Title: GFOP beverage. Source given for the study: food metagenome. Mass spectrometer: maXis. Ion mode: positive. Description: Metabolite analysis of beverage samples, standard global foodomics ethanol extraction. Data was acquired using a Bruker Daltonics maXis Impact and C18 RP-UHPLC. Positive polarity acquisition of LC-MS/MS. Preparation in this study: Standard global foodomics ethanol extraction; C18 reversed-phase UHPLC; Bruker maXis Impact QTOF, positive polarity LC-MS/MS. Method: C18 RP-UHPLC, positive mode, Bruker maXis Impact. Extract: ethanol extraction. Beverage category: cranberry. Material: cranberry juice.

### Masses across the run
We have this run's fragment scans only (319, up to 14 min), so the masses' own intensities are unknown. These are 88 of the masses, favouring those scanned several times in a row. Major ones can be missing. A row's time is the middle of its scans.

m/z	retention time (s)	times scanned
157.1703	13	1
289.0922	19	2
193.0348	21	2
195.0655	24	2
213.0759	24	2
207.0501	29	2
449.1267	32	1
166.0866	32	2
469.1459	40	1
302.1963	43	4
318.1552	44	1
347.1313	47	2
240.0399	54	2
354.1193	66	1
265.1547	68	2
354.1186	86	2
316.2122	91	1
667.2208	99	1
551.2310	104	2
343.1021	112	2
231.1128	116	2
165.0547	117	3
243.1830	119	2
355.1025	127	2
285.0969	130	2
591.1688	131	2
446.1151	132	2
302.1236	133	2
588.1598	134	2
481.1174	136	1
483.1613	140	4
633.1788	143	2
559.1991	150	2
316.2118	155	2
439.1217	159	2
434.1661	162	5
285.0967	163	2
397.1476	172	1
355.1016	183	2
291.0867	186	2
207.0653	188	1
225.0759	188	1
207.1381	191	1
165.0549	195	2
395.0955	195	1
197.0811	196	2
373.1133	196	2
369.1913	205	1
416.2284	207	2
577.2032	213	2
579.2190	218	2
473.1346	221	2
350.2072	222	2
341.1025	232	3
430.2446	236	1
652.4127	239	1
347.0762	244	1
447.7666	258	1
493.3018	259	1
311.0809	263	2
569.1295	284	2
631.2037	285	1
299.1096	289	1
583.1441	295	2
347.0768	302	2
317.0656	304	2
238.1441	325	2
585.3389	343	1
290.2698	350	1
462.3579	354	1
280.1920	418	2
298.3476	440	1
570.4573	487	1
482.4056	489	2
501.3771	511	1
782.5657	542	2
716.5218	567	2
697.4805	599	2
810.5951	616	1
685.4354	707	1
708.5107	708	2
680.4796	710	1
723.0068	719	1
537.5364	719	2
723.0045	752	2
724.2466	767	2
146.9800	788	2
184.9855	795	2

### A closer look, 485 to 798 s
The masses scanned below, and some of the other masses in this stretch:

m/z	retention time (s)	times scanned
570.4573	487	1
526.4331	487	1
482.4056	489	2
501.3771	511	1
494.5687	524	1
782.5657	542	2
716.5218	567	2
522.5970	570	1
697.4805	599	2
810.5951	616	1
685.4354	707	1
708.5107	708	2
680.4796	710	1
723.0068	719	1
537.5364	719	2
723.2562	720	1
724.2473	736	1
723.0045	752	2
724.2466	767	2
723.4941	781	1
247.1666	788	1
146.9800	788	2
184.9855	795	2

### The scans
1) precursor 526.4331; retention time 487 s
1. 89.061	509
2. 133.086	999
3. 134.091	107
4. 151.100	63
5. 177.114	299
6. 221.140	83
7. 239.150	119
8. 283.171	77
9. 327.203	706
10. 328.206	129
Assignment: The ion is C27H60NO8+.

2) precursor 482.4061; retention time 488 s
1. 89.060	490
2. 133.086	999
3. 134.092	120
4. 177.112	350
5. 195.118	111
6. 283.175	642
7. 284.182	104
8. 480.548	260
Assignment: Ion C25H56NO7+, likely [M+NH4]+ of C25H52O7; structure open. Confidence 0.87.
Possible structures for C25H52O7 [M+NH4]+ (probability): CCCCCCCCCCCCCOCCOCCOCCOCCOCCOCCO 0.24; CCCCCCCCCCCC(C)OCCOCCOCCOCCOCCOCCO (in silico) 0.08; other 0.68
Peaks: 283.175: C12H27O7+

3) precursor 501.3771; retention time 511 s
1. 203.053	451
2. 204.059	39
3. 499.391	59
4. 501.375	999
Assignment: Ion C26H54NaO7+, likely [M+Na]+ of C26H54O7; structure open. This ion alone may not settle the call. Confidence 0.81.
Peaks: 501.375: C26H54NaO7+ (precursor); 203.053: C6H12NaO6+

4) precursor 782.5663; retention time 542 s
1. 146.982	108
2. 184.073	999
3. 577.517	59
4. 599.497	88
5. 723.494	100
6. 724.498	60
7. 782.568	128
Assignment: The ion is C42H82NNaO8P+. Confidence 0.97. Likely class: Glycerophospholipids.
Peaks: 782.568: C42H82NNaO8P+ (precursor); 723.494: C39H73NaO8P+ (loss of C3H9N); 146.982: C2H5NaO4P+

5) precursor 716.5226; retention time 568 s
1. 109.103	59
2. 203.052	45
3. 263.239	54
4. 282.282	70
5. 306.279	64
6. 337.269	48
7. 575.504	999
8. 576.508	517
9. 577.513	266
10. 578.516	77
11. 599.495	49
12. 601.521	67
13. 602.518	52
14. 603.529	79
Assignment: phosphatidylethanolamine; PE 34:2; C39H74NO8P; [M+H]+.
Peaks: 575.504: C37H67O4+; 306.279: C20H36NO+

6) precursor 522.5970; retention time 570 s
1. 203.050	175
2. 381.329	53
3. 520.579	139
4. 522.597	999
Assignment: The ion is C36H76N+.

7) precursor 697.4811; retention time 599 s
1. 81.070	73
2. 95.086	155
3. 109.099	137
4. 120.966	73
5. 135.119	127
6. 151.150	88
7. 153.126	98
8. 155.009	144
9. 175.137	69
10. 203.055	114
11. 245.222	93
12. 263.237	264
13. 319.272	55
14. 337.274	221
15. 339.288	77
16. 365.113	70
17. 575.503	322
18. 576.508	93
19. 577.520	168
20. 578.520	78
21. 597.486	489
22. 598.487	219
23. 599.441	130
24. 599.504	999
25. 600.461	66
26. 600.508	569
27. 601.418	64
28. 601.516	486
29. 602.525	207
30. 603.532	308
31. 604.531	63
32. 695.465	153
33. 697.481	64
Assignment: Ion C39H70O8P+, likely [M+H]+ of C39H69O8P; structure open. Confidence 0.89. Likely class: Glycerophospholipids.
Peaks: 697.481: C39H70O8P+ (precursor); 599.504: C39H67O4+ (loss of H3PO4); 597.486: C39H65O4+; 577.520: C37H69O4+; 575.503: C37H67O4+; 337.274: C21H37O3+; 263.237: C18H31O+; 95.086: C7H11+; 81.070: C6H9+

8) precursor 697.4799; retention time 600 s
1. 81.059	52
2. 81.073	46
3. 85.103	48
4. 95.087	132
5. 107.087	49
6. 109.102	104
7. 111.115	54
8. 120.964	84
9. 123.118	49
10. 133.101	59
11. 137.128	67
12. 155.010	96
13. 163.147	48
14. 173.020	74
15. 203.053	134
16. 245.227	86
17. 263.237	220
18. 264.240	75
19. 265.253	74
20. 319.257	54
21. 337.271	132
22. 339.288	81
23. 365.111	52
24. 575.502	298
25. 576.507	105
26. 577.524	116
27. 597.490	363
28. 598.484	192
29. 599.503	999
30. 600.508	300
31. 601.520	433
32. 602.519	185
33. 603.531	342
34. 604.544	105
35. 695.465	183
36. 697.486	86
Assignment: Ion C39H70O8P+, likely [M+H]+ of C39H69O8P; structure open. Confidence 0.91. Likely class: Glycerophospholipids. A better scan would help confirm this.
Peaks: 697.486: C39H70O8P+ (precursor); 601.520: C39H69O4+ (loss of HO4P); 599.503: C39H67O4+ (loss of H3PO4); 597.490: C39H65O4+; 575.502: C37H67O4+; 339.288: C21H39O3+; 265.253: C18H33O+; 263.237: C18H31O+; 245.227: C18H29+; 155.010: C3H8O5P+; 133.101: C10H13+; 123.118: C9H15+; 109.102: C8H13+

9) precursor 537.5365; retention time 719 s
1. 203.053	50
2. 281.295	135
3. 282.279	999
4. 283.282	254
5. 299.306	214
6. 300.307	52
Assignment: Tentatively N-[2-(hexadecanoylamino)ethyl]hexadecanamide, CCCCCCCCCCCCCCCC(=O)NCCNC(=O)CCCCCCCCCCCCCCC or a related isomer (C34H68N2O2, [M+H]+). Confidence 0.68. Likely class: Fatty Acyls.
Peaks: 299.306: C18H39N2O+; 282.279: C18H36NO+; 281.295: C18H37N2+

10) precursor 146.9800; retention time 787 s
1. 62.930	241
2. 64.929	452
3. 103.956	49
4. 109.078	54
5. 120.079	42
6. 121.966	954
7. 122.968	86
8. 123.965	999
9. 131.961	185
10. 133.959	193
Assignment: Likely inorganic or metal-containing ion. Confidence 0.80.

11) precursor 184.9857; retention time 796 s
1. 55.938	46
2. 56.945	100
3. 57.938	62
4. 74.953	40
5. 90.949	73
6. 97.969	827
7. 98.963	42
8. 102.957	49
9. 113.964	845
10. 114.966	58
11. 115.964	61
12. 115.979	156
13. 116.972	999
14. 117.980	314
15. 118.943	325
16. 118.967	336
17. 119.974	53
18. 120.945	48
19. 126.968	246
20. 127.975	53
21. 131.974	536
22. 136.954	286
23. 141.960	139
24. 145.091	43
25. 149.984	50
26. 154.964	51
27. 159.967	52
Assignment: Likely inorganic or metal-containing ion. Confidence 0.80.

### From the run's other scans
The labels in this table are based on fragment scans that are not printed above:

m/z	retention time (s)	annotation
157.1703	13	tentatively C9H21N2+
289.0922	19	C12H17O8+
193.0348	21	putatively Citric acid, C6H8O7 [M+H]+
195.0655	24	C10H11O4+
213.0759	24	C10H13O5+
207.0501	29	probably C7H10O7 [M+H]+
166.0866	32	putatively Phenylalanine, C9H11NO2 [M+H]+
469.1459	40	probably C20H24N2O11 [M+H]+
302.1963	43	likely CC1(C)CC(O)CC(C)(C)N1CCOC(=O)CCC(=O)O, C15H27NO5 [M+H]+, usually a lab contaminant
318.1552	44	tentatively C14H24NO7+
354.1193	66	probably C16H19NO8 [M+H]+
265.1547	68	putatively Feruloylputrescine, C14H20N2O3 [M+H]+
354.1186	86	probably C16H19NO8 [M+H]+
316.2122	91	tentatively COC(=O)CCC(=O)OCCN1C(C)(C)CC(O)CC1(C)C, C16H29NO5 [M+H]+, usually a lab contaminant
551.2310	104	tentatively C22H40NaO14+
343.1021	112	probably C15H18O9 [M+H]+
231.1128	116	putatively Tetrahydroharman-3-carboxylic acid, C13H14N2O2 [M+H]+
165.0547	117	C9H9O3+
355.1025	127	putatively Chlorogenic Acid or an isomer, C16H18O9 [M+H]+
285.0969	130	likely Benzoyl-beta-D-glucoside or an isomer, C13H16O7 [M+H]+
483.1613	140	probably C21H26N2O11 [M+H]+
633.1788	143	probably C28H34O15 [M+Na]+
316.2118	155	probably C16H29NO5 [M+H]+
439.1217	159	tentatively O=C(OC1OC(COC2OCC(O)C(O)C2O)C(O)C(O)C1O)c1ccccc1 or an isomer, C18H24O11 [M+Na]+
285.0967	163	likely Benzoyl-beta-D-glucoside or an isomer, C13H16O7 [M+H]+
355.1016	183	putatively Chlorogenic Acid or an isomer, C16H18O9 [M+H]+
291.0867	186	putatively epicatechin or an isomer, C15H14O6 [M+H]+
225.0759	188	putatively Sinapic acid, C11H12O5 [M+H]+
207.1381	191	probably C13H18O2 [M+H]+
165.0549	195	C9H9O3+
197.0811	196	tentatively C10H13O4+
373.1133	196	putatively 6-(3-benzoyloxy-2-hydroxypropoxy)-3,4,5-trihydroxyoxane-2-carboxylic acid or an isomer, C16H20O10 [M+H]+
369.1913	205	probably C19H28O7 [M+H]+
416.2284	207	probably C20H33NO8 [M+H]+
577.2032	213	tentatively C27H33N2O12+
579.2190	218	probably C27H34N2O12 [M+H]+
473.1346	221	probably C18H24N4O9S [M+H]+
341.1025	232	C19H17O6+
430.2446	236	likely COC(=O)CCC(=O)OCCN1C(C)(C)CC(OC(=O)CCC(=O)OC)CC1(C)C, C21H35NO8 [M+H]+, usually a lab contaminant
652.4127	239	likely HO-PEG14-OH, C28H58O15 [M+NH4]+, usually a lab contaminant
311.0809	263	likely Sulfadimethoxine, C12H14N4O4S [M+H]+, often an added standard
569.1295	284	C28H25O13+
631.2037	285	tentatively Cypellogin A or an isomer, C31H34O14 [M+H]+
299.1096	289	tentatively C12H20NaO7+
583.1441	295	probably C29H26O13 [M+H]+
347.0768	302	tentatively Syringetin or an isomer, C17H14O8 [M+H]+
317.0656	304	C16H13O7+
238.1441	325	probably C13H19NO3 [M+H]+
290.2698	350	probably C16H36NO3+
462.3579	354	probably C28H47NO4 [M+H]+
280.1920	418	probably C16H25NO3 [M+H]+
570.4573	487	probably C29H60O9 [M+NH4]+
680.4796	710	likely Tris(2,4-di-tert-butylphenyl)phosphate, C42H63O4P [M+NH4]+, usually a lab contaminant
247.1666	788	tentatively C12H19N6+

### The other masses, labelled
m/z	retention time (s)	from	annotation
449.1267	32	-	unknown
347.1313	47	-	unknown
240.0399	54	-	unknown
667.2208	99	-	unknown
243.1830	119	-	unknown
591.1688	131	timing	probably [2M+Na]+ of the molecule that gives 285.0969 (likely Benzoyl-beta-D-glucoside or an isomer)
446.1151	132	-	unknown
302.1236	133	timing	probably [M+NH4]+ of the molecule that gives 285.0969 (likely Benzoyl-beta-D-glucoside or an isomer)
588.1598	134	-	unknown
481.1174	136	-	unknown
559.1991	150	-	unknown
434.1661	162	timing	probably [M+NH4]+ of the molecule that gives 439.1217 (C18H24O11)
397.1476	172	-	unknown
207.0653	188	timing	probably [M+H-H2O]+ of the molecule that gives 225.0759 (putatively Sinapic acid)
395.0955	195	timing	probably [M+Na]+ of the molecule that gives 373.1133 (C16H20O10)
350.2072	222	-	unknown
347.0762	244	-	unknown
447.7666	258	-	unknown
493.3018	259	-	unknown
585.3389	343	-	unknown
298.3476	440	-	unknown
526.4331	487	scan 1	probably C27H60NO8+
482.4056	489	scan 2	probably C25H52O7 [M+NH4]+
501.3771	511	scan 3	probably C26H54O7 [M+Na]+
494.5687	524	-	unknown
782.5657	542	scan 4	C42H82NNaO8P+
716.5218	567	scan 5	PE 34:2, C39H74NO8P [M+H]+
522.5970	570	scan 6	probably C36H76N+
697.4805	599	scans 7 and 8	probably C39H69O8P [M+H]+
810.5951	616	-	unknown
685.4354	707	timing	probably [M+Na]+ of the molecule that gives 680.4796 (likely Tris(2,4-di-tert-butylphenyl)phosphate), usually a lab contaminant
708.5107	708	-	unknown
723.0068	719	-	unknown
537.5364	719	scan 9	tentatively N-[2-(hexadecanoylamino)ethyl]hexadecanamide or an isomer, C34H68N2O2 [M+H]+, usually a lab contaminant
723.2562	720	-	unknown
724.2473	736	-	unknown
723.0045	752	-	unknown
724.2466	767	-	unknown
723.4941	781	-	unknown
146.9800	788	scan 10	probably an inorganic or metal-containing ion
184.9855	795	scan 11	probably an inorganic or metal-containing ion

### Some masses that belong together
- At 130 s, 3 masses probably come from one molecule, likely Benzoyl-beta-D-glucoside or an isomer (C13H16O7): 285.0969 [M+H]+, 302.1236 [M+NH4]+ and 591.1688 [2M+Na]+.
- At 159 s, 2 masses probably come from one molecule, tentatively O=C(OC1OC(COC2OCC(O)C(O)C2O)C(O)C(O)C1O)c1ccccc1 or an isomer (C18H24O11): 439.1217 [M+Na]+ and 434.1661 [M+NH4]+.
- At 188 s, 2 masses probably come from one molecule, putatively Sinapic acid (C11H12O5): 225.0759 [M+H]+ and 207.0653 [M+H-H2O]+.
- At 196 s, 2 masses probably come from one molecule, putatively 6-(3-benzoyloxy-2-hydroxypropoxy)-3,4,5-trihydroxyoxane-2-carboxylic acid or an isomer (C16H20O10): 373.1133 [M+H]+ and 395.0955 [M+Na]+.
- At 710 s, 2 masses probably come from one molecule, likely Tris(2,4-di-tert-butylphenyl)phosphate (C42H63O4P), usually a lab contaminant: 680.4796 [M+NH4]+ and 685.4354 [M+Na]+.